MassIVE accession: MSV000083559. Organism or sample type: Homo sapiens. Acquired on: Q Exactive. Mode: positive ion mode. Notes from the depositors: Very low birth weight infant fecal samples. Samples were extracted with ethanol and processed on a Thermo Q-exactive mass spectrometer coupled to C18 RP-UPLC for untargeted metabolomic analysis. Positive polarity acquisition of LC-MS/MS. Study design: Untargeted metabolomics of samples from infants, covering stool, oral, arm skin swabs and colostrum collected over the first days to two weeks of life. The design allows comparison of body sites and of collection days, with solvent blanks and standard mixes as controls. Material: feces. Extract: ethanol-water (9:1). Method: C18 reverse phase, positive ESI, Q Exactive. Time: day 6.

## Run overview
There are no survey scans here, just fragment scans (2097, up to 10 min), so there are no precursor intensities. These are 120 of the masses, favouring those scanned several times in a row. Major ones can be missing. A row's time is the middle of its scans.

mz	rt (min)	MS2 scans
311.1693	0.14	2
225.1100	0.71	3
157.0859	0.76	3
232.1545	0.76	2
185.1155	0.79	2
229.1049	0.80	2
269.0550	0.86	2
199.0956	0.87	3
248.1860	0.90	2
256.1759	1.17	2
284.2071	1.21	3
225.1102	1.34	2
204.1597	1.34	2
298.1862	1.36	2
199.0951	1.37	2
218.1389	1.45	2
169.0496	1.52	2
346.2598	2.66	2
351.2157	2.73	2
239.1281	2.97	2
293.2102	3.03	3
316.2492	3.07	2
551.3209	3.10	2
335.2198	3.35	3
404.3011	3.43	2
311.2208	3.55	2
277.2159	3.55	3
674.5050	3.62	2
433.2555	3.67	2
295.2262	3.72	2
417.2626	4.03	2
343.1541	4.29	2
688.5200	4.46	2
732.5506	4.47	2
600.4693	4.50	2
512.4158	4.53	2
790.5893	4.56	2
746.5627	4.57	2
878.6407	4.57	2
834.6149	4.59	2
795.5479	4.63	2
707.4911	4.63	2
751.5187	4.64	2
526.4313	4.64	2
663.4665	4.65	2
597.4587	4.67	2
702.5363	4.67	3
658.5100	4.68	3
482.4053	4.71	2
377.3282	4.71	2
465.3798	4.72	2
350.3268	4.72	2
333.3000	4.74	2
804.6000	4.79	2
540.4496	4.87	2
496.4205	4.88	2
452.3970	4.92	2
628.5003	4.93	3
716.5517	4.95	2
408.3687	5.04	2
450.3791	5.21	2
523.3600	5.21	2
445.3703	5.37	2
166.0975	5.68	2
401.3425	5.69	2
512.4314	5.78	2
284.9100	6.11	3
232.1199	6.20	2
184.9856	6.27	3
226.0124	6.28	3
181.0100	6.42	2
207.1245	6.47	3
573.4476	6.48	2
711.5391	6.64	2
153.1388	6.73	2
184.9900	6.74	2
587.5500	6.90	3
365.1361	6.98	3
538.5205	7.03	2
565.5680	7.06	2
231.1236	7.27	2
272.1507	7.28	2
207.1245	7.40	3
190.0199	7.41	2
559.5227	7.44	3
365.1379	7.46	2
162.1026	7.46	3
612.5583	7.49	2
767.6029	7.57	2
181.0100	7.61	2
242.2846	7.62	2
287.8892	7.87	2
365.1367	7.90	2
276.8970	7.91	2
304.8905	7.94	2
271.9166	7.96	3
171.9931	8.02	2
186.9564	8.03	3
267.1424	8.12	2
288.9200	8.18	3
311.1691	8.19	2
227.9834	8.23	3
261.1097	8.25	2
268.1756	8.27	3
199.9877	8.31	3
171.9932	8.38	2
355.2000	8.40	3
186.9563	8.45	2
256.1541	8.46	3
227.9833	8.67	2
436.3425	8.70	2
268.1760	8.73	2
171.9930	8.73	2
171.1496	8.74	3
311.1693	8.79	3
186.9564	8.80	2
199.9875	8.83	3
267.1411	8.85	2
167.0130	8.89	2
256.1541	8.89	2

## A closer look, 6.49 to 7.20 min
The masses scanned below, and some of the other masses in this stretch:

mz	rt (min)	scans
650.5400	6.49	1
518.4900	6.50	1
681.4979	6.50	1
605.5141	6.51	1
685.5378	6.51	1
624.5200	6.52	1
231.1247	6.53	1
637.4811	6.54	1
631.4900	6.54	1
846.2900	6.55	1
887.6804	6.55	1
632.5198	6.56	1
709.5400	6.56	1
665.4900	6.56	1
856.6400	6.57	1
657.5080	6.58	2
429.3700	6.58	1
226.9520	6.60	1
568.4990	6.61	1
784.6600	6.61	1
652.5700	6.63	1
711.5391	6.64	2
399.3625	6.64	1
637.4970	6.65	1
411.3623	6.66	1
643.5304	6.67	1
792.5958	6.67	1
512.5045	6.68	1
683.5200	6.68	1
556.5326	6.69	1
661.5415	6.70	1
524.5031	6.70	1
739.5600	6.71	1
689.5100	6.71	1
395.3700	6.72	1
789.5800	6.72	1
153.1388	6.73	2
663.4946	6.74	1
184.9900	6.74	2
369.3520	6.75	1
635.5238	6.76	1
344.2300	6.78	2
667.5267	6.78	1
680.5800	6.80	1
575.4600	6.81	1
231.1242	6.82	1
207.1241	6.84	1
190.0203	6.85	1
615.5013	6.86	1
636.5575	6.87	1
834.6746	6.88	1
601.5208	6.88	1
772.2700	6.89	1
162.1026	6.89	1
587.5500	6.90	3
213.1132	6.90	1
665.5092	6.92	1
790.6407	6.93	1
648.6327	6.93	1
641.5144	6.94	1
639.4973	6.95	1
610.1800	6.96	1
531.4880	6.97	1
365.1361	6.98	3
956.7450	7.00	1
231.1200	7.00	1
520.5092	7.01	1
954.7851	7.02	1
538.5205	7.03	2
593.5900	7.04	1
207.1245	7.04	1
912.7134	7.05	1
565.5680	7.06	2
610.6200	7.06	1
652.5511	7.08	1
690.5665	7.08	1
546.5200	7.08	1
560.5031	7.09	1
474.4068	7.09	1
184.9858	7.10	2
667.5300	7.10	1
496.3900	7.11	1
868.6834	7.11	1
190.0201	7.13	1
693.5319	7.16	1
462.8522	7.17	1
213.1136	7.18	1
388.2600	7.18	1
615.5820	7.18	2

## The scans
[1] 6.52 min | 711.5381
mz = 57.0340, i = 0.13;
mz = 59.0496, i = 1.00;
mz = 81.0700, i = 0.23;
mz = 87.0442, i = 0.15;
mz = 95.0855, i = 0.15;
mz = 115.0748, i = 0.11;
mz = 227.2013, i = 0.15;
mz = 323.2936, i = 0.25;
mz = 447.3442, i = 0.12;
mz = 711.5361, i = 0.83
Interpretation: Fragments with one fitting formula: 95.0855 C7H11+, 87.0442 C4H7O2+, 81.0700 C6H9+, 59.0496 C3H7O+, 57.0340 C3H5O+.

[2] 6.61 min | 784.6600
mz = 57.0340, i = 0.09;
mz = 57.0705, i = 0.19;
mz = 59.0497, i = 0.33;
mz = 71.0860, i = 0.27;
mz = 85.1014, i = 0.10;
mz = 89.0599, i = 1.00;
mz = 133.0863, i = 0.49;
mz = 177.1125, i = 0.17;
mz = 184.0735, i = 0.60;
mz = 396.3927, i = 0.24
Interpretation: Fragments with one fitting formula: 89.0599 C4H9O2+, 85.1014 C6H13+, 71.0860 C5H11+, 59.0497 C3H7O+, 57.0705 C4H9+, 57.0340 C3H5O+.

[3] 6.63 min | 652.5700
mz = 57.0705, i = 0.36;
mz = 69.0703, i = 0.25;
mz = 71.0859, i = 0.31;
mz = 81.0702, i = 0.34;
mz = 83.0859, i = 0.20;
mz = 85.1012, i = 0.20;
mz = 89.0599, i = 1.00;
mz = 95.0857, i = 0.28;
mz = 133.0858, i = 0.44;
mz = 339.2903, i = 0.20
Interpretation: Likely formula C36H74O8 ([M+NH4]+, ion C36H78NO8+). A better scan would help confirm this.
Possible structures for C36H74O8 [M+NH4]+ (probability):
- 14% CCCCCCCCCCCCCCCCCCCCCCOCCOCCOCCOCCOCCOCCOCCO (in silico)
- 86% something else
Assigned peaks:
- 339.2903: C21H39O3+
- 95.0857: C7H11+
- 85.1012: C6H13+
- 83.0859: C6H11+
- 81.0702: C6H9+
- 71.0859: C5H11+
- 69.0703: C5H9+
- 57.0705: C4H9+

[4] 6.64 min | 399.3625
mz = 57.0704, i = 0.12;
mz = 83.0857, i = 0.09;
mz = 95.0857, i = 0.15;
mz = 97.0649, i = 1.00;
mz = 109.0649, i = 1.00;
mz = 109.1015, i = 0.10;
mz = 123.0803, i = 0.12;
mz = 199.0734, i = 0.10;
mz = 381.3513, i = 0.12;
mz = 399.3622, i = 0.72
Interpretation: [M+H]+ of C28H46O; best candidate, uncertain: campest-4-en-3-one, CC(C)C(C)CCC(C)C1CCC2C3CCC4=CC(=O)CCC4(C)C3CCC12C. Likely class: Steroids and steroid derivatives.
Possible structures for C28H46O [M+H]+ (probability):
- 68% campest-4-en-3-one, CC(C)C(C)CCC(C)C1CCC2C3CCC4=CC(=O)CCC4(C)C3CCC12C
- 3% CCC(C)CCCC(C)C1CCC2C3CCC4=CC(=O)CCC4(C)C3CCC12C
- 29% something else
Assigned peaks:
- 399.3622: precursor
- 381.3513: C28H45+
- 123.0803: C8H11O+
- 109.1015: C8H13+
- 109.0649: C7H9O+
- 97.0649: C6H9O+
- 95.0857: C7H11+
- 83.0857: C6H11+
- 57.0704: C4H9+

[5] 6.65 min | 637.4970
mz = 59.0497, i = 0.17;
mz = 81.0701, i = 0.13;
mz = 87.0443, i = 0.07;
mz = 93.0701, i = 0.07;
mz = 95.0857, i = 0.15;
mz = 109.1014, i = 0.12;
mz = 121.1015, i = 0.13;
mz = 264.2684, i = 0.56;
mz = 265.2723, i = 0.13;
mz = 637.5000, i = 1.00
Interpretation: Fragments with one fitting formula: 121.1015 C9H13+, 109.1014 C8H13+, 95.0857 C7H11+, 93.0701 C7H9+, 87.0443 C4H7O2+, 81.0701 C6H9+, 59.0497 C3H7O+.

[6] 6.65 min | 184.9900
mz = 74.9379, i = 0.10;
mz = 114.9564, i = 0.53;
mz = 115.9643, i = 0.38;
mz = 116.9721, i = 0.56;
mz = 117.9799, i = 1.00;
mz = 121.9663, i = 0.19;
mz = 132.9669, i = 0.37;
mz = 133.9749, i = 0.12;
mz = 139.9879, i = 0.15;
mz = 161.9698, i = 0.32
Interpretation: Likely inorganic or metal-containing ion.

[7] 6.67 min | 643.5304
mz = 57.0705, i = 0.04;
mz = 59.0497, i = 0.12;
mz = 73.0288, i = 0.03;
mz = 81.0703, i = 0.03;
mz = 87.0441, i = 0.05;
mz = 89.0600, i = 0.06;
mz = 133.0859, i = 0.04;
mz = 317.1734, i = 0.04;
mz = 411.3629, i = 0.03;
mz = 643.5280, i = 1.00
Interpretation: Tentative composition C39H72NaO5+.
Assigned peaks:
- 643.5280: precursor
- 87.0441: C4H7O2+
- 81.0703: C6H9+
- 73.0288: C3H5O2+
- 59.0497: C3H7O+
- 57.0705: C4H9+

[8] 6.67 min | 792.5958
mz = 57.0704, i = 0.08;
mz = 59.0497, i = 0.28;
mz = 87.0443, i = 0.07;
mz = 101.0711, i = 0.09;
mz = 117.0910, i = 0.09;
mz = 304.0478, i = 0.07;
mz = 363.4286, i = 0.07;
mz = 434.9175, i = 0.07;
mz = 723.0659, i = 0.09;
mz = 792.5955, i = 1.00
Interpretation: Likely formula C44H83NO9 ([M+Na]+, ion C44H83NNaO9+). A better scan would help confirm this.
Assigned peaks:
- 792.5955: precursor
- 117.0910: C6H13O2+
- 87.0443: C4H7O2+
- 59.0497: C3H7O+
- 57.0704: C4H9+

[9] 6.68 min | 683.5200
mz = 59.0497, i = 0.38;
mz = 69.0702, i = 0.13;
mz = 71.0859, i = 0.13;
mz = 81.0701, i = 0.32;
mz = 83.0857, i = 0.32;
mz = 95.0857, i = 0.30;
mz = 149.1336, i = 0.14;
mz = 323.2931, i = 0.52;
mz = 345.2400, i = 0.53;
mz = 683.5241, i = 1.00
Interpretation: Fragments with one fitting formula: 149.1336 C11H17+, 95.0857 C7H11+, 83.0857 C6H11+, 81.0701 C6H9+, 71.0859 C5H11+, 69.0702 C5H9+, 59.0497 C3H7O+. Formula candidates: C38H71N2O8+ 0.13.

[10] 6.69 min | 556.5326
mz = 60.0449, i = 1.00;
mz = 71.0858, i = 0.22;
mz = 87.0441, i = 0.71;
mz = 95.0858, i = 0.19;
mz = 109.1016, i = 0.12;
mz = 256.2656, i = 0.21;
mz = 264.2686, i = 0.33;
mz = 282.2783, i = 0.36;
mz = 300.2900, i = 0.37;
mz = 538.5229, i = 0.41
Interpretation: Tentatively the lipid Cer 34:0;O3 (C34H69NO4, [M+H]+). A better scan would help confirm this.
Assigned peaks:
- 538.5229: C34H68NO3+
- 300.2900: C18H38NO2+
- 282.2783: C18H36NO+
- 264.2686: C18H34N+
- 109.1016: C8H13+
- 95.0858: C7H11+
- 87.0441: C4H7O2+
- 71.0858: C5H11+
- 60.0449: C2H6NO+

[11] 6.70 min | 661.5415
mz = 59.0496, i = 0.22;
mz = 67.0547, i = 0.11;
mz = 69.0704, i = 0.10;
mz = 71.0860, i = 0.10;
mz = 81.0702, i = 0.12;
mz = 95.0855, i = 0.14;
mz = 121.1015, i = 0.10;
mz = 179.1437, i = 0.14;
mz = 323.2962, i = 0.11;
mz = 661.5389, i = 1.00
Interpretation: Formula candidates: C41H73O6+ 0.56. If right, neutral C41H72O6, [M+H]+. If C41H73O6+: assigned product ions: 323.2962 C21H39O2+, 179.1437 C12H19O+, 121.1015 C9H13+, 95.0855 C7H11+, 81.0702 C6H9+, 71.0860 C5H11+, 69.0704 C5H9+, 67.0547 C5H7+, 59.0496 C3H7O+.

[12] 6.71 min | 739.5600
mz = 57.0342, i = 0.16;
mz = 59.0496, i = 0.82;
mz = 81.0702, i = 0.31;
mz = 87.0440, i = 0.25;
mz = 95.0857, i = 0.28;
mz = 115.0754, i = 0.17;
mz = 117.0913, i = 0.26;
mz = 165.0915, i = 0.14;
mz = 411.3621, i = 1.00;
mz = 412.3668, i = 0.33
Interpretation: Fragments with one fitting formula: 95.0857 C7H11+, 87.0440 C4H7O2+, 81.0702 C6H9+, 59.0496 C3H7O+, 57.0342 C3H5O+.

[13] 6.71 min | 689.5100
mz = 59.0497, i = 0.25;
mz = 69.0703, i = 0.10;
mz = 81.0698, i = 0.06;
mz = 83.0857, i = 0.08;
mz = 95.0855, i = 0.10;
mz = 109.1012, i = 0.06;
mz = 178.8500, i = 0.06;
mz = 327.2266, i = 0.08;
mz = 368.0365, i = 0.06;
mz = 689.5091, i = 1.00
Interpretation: Fragments with one fitting formula: 109.1012 C8H13+, 95.0855 C7H11+, 83.0857 C6H11+, 81.0698 C6H9+, 69.0703 C5H9+, 59.0497 C3H7O+. Formula candidates: C40H69N2O7+ 0.10.

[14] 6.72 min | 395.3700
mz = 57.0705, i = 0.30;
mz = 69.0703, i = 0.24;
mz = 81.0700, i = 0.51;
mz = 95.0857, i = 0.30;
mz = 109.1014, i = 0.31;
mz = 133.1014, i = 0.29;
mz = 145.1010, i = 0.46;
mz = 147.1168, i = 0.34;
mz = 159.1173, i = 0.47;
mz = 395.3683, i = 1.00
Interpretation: Likely formula C29H50O2 ([M+H-2H2O]+, ion C29H47+). Likely class: Steroids and steroid derivatives.
Assigned peaks:
- 395.3683: precursor
- 159.1173: C12H15+
- 147.1168: C11H15+
- 145.1010: C11H13+
- 109.1014: C8H13+
- 95.0857: C7H11+
- 81.0700: C6H9+
- 69.0703: C5H9+
- 57.0705: C4H9+

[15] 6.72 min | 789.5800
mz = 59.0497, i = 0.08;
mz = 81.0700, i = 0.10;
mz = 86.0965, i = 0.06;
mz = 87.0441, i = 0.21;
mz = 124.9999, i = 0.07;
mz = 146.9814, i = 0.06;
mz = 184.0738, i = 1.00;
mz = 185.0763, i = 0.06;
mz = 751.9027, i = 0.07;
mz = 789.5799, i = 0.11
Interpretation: Fragments with one fitting formula: 87.0441 C4H7O2+, 86.0965 C5H12N+, 81.0700 C6H9+, 59.0497 C3H7O+.

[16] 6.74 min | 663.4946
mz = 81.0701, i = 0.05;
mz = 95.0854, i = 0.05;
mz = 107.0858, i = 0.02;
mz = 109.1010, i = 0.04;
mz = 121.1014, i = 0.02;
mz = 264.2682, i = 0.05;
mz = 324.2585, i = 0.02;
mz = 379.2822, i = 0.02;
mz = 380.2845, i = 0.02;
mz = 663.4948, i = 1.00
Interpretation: Fragments with one fitting formula: 121.1014 C9H13+, 109.1010 C8H13+, 107.0858 C8H11+, 95.0854 C7H11+, 81.0701 C6H9+.

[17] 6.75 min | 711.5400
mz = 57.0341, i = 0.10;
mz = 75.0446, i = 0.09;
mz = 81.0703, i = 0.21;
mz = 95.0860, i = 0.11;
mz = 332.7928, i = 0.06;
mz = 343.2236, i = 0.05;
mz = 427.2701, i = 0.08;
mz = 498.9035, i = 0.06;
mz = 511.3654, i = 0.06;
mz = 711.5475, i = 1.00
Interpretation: Fragments with one fitting formula: 95.0860 C7H11+, 81.0703 C6H9+, 75.0446 C3H7O2+, 57.0341 C3H5O+.

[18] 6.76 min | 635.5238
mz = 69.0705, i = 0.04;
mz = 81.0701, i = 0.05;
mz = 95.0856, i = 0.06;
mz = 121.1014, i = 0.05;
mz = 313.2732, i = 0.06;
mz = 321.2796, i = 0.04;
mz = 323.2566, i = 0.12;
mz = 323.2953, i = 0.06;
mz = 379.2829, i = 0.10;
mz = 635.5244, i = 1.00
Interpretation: Tentative composition C39H71O6+.
Assigned peaks:
- 635.5244: precursor
- 379.2829: C23H39O4+
- 323.2953: C21H39O2+
- 323.2566: C20H35O3+
- 321.2796: C21H37O2+
- 313.2732: C19H37O3+
- 121.1014: C9H13+
- 95.0856: C7H11+
- 81.0701: C6H9+
- 69.0705: C5H9+

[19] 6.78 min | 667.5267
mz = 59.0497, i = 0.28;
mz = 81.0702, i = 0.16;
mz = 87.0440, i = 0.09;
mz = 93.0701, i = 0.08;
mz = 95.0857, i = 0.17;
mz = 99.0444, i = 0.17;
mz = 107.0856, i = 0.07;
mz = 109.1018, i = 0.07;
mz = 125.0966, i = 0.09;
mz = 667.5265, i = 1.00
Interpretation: Fragments with one fitting formula: 125.0966 C8H13O+, 109.1018 C8H13+, 107.0856 C8H11+, 95.0857 C7H11+, 93.0701 C7H9+, 87.0440 C4H7O2+, 81.0702 C6H9+, 59.0497 C3H7O+. Formula candidates: C38H71N2O7+ 0.22.

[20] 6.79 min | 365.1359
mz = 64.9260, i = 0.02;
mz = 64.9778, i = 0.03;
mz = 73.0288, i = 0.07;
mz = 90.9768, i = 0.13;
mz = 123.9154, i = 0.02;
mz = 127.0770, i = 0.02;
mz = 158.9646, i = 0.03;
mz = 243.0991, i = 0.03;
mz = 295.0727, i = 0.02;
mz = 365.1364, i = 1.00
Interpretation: Composition C20H22NaO5+; not identified further. Another ion of the same compound would help confirm this.

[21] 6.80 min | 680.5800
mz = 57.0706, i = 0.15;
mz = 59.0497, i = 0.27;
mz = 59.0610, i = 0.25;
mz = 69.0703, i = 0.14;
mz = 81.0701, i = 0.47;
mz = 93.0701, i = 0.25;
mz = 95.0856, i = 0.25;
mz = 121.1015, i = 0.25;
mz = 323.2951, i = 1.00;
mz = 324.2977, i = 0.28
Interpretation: Tentative composition C41H78NO6+. This spectrum alone may not be enough to confirm it.
Assigned peaks:
- 323.2951: C21H39O2+
- 121.1015: C9H13+
- 95.0856: C7H11+
- 93.0701: C7H9+
- 81.0701: C6H9+
- 69.0703: C5H9+
- 59.0497: C3H7O+
- 57.0706: C4H9+

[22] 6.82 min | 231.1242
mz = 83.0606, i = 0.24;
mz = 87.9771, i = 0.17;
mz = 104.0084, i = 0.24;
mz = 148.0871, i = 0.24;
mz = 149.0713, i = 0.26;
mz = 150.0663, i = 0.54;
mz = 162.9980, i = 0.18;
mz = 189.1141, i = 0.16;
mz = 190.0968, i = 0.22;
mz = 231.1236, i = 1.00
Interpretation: Composition C12H15N4O+; not identified further. A better scan would help confirm this.
Assigned peaks:
- 231.1236: precursor
- 190.0968: C10H12N3O+
- 189.1141: C10H13N4+
- 150.0663: C7H8N3O+
- 149.0713: C8H9N2O+
- 148.0871: C8H10N3+
- 83.0606: C4H7N2+

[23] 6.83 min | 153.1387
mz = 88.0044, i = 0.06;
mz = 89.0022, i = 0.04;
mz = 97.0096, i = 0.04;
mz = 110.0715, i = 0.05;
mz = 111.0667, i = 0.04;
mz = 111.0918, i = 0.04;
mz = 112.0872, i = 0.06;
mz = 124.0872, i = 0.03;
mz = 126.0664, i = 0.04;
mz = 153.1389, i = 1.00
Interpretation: Tentative composition C9H17N2+. A better scan would help confirm this.

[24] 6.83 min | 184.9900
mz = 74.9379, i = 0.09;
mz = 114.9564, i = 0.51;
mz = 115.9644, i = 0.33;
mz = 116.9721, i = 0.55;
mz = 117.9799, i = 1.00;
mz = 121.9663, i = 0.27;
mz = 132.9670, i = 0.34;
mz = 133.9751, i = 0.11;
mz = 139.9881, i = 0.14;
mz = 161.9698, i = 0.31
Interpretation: Likely inorganic or metal-containing ion.

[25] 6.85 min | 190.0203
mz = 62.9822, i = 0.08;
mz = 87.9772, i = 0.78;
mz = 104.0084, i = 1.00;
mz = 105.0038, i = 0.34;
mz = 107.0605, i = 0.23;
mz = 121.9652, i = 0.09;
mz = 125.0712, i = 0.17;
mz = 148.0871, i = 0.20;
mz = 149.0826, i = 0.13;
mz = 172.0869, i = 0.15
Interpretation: Not annotated.

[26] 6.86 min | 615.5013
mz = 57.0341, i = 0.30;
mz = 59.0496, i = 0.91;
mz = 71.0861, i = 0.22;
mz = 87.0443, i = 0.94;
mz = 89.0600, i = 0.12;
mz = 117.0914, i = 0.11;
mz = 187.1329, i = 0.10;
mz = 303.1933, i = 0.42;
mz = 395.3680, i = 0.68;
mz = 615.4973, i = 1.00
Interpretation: Fragments with one fitting formula: 117.0914 C6H13O2+, 89.0600 C4H9O2+, 87.0443 C4H7O2+, 71.0861 C5H11+, 59.0496 C3H7O+, 57.0341 C3H5O+. Formula candidates: C39H67O5+ 0.15.

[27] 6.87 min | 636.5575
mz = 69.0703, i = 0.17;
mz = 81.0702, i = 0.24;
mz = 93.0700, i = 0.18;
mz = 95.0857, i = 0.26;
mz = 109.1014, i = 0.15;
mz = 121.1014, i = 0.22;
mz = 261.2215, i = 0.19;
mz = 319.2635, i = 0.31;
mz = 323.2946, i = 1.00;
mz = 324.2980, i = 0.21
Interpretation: Tentative composition C39H74NO5+.
Assigned peaks:
- 323.2946: C21H39O2+
- 319.2635: C21H35O2+
- 261.2215: C18H29O+
- 121.1014: C9H13+
- 109.1014: C8H13+
- 95.0857: C7H11+
- 93.0700: C7H9+
- 81.0702: C6H9+
- 69.0703: C5H9+

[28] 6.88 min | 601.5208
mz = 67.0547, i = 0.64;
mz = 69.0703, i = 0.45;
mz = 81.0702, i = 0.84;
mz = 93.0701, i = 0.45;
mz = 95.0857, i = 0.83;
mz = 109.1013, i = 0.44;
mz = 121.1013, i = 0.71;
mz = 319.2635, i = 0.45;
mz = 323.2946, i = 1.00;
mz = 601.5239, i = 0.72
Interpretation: Tentative composition C39H69O4+.
Assigned peaks:
- 601.5239: precursor
- 323.2946: C21H39O2+
- 319.2635: C21H35O2+
- 121.1013: C9H13+
- 109.1013: C8H13+
- 95.0857: C7H11+
- 93.0701: C7H9+
- 81.0702: C6H9+
- 69.0703: C5H9+
- 67.0547: C5H7+

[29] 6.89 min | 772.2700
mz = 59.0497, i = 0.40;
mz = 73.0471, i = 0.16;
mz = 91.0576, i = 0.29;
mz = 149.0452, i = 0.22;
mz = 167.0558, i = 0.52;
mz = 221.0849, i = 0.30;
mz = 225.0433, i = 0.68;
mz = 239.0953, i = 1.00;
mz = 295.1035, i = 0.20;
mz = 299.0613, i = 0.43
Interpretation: Likely siloxane background ion.

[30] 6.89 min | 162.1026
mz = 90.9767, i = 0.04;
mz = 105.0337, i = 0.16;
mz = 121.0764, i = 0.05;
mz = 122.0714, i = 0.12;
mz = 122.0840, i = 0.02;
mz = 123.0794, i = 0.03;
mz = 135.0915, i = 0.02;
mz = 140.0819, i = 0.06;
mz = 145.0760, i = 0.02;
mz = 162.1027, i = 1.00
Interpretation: Likely formula C9H11N3 ([M+H]+, ion C9H12N3+).
Assigned peaks:
- 162.1027: precursor
- 145.0760: C9H9N2+
- 135.0915: C8H11N2+
- 123.0794: C6H9N3+•
- 122.0840: C7H10N2+•
- 122.0714: C6H8N3+
- 121.0764: C7H9N2+

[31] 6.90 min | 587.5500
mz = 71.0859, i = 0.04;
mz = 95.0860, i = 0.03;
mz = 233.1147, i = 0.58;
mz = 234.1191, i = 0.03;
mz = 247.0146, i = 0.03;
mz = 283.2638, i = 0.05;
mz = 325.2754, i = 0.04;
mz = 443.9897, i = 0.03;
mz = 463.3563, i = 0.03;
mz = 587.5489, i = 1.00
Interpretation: Fragments with one fitting formula: 95.0860 C7H11+, 71.0859 C5H11+.

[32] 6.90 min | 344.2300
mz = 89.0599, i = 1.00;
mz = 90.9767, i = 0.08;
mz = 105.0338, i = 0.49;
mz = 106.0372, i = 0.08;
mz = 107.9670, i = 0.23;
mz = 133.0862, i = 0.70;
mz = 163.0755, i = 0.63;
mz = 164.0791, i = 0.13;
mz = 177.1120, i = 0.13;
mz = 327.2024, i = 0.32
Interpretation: [M+NH4]+ of C14H30O8, probably heptaethylene glycol, OCCOCCOCCOCCOCCOCCOCCO. Likely class: Organooxygen compounds.
Possible structures for C14H30O8 [M+NH4]+ (probability):
- 88% heptaethylene glycol, OCCOCCOCCOCCOCCOCCOCCO
- 12% something else
Assigned peaks:
- 327.2024: C14H31O8+
- 177.1120: C8H17O4+
- 163.0755: C10H11O2+
- 105.0338: C7H5O+
- 89.0599: C4H9O2+

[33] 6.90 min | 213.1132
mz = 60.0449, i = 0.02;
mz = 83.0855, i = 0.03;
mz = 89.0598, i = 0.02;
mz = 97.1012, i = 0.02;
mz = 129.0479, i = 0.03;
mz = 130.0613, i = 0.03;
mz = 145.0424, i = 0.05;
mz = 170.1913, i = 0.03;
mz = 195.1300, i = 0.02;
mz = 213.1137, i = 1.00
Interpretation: Tentative composition C12H13N4+. Another ion of the same compound would help confirm this.

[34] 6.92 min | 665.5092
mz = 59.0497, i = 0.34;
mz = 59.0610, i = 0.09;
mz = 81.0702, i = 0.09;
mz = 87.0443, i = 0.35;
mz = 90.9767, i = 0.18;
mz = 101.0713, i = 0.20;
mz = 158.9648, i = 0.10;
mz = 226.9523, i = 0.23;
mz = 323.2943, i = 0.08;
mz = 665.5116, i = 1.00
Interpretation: Fragments with one fitting formula: 101.0713 C4H9N2O+, 87.0443 C4H7O2+, 81.0702 C6H9+, 59.0610 C2H7N2+, 59.0497 C3H7O+.

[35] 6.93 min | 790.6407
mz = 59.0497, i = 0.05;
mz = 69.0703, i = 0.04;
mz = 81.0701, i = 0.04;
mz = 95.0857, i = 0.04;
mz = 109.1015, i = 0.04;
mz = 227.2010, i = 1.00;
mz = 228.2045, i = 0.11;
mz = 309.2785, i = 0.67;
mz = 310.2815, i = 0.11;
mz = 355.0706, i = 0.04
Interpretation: Tentative composition C44H88NO10+. A better scan would help confirm this.
Assigned peaks:
- 309.2785: C20H37O2+
- 227.2010: C14H27O2+
- 95.0857: C7H11+
- 69.0703: C5H9+
- 59.0497: C3H7O+

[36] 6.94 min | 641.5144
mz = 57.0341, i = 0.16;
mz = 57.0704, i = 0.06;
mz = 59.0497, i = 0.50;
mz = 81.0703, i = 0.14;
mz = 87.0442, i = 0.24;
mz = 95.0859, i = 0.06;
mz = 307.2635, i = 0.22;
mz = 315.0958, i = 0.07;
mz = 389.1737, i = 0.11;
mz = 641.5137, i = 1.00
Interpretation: Formula candidates: C41H69O5+ 0.52. If right, neutral C41H68O5, [M+H]+. If C41H69O5+: peaks explained: 307.2635 C20H35O2+, 95.0859 C7H11+, 87.0442 C4H7O2+, 81.0703 C6H9+, 59.0497 C3H7O+, 57.0704 C4H9+, 57.0341 C3H5O+.

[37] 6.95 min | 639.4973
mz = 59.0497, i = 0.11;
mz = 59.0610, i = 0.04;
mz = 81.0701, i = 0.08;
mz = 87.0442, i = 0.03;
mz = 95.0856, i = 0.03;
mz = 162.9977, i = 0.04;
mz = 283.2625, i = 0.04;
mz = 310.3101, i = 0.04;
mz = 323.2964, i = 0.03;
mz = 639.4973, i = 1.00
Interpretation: Fragments with one fitting formula: 95.0856 C7H11+, 87.0442 C4H7O2+, 81.0701 C6H9+, 59.0610 C2H7N2+, 59.0497 C3H7O+. Formula candidates: C36H67N2O7+ 0.10.

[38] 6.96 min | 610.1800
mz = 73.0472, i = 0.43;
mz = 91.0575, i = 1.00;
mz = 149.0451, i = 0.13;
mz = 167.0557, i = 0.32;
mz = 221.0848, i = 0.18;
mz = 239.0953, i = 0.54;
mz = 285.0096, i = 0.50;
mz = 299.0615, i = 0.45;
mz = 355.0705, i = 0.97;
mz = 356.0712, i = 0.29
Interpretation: Likely siloxane background ion.

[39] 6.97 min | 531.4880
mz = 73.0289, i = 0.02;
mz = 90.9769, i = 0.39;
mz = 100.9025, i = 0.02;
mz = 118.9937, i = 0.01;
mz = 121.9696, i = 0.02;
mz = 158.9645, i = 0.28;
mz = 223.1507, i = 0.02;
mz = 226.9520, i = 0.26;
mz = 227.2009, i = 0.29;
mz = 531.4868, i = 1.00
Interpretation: Tentative composition C32H64N2NaO2+. Another ion of the same compound would help confirm this.

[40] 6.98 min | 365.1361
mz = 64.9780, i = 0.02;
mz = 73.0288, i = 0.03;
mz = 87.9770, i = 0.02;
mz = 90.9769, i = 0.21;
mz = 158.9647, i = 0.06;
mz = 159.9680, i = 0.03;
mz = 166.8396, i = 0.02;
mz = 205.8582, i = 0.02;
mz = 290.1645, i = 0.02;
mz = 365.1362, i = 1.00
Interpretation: Tentative composition C20H22NaO5+. Another ion of the same compound would help confirm this.

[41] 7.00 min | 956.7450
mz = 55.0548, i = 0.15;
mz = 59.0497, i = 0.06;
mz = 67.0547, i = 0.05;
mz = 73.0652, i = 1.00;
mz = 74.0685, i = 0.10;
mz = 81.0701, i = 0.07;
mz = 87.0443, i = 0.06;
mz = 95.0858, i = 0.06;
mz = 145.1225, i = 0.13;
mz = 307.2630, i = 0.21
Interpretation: Fragments with one fitting formula: 95.0858 C7H11+, 87.0443 C4H7O2+, 81.0701 C6H9+, 73.0652 C4H9O+, 59.0497 C3H7O+, 55.0548 C4H7+.

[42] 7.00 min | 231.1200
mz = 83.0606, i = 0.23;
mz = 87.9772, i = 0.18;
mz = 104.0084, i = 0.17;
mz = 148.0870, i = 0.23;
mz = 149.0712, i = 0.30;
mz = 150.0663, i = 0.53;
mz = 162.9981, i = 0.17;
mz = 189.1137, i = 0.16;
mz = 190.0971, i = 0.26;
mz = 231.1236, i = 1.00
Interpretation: Fragments with one fitting formula: 83.0606 C4H7N2+.

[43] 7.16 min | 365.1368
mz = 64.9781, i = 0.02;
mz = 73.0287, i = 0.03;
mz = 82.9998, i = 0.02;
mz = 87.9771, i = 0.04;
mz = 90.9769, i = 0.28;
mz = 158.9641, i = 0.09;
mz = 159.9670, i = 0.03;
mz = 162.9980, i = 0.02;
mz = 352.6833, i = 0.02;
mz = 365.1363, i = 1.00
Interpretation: Tentative composition C20H22NaO5+. Another ion of the same compound would help confirm this.

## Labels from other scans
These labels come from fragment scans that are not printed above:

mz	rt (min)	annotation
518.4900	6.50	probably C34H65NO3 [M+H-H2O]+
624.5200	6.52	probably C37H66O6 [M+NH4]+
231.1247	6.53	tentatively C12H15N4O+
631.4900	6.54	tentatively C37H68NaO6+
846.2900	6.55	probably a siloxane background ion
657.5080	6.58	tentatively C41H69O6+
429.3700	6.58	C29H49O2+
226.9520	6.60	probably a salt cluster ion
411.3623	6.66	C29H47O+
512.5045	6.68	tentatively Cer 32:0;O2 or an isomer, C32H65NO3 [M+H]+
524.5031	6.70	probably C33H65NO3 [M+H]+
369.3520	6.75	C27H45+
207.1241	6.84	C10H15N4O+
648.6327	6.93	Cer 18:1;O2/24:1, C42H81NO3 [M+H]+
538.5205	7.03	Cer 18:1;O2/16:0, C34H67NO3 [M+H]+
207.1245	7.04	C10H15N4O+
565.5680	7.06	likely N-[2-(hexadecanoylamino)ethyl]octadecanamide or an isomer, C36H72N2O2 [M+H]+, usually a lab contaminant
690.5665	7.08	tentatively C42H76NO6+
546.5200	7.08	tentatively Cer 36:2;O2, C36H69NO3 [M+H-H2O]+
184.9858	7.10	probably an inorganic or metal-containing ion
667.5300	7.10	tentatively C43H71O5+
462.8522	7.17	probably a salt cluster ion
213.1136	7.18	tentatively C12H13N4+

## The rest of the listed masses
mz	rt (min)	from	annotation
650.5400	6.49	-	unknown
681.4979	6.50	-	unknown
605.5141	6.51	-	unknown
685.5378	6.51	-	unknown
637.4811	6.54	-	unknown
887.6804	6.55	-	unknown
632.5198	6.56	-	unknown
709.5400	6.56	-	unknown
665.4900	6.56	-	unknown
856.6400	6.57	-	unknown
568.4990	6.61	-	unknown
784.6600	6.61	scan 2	unknown
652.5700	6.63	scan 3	probably C36H74O8 [M+NH4]+
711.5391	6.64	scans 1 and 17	unknown
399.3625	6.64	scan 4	tentatively campest-4-en-3-one, C28H46O [M+H]+
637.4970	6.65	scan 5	unknown
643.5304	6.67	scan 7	tentatively C39H72NaO5+
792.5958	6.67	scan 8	probably C44H83NO9 [M+Na]+
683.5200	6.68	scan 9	unknown
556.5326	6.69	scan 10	tentatively Cer 34:0;O3, C34H69NO4 [M+H]+
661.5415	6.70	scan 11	unknown
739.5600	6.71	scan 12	unknown
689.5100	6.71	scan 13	unknown
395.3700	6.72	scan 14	probably C29H50O2 [M+H-2H2O]+
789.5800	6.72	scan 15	unknown
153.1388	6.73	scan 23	tentatively C9H17N2+
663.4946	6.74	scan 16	unknown
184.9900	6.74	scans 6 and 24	probably an inorganic or metal-containing ion
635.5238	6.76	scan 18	tentatively C39H71O6+
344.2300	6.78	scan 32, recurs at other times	likely heptaethylene glycol, C14H30O8 [M+NH4]+, usually a lab contaminant (perhaps background, or a peak's tail)
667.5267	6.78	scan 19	unknown
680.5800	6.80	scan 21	tentatively C41H78NO6+
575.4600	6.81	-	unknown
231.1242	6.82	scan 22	probably C12H15N4O+
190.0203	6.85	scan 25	unknown
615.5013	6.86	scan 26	unknown
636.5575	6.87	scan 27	tentatively C39H74NO5+
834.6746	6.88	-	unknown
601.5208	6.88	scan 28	tentatively C39H69O4+
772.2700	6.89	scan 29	probably a siloxane background ion
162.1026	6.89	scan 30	probably C9H11N3 [M+H]+
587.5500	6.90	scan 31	unknown
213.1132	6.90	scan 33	tentatively C12H13N4+
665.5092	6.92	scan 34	unknown
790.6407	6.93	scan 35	tentatively C44H88NO10+
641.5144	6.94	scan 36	unknown
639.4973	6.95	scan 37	unknown
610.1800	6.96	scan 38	probably a siloxane background ion
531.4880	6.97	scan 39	tentatively C32H64N2NaO2+
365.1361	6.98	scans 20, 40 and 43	probably C20H22NaO5+
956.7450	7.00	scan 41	unknown
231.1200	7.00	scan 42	unknown
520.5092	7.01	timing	probably [M+H-H2O]+ of the molecule that gives 538.5205 (Cer 18:1;O2/16:0)
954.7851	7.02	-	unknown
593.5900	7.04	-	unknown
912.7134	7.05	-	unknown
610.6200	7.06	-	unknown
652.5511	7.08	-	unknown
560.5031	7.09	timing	probably [M+Na]+ of the molecule that gives 538.5205 (Cer 18:1;O2/16:0)
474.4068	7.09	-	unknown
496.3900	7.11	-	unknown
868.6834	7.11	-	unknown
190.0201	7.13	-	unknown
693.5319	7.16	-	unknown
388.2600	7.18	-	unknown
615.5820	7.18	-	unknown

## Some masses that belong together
- At 7.03 min, 3 masses probably come from one molecule, Cer 18:1;O2/16:0 (C34H67NO3): 538.5205 [M+H]+, 560.5031 [M+Na]+ and 520.5092 [M+H-H2O]+.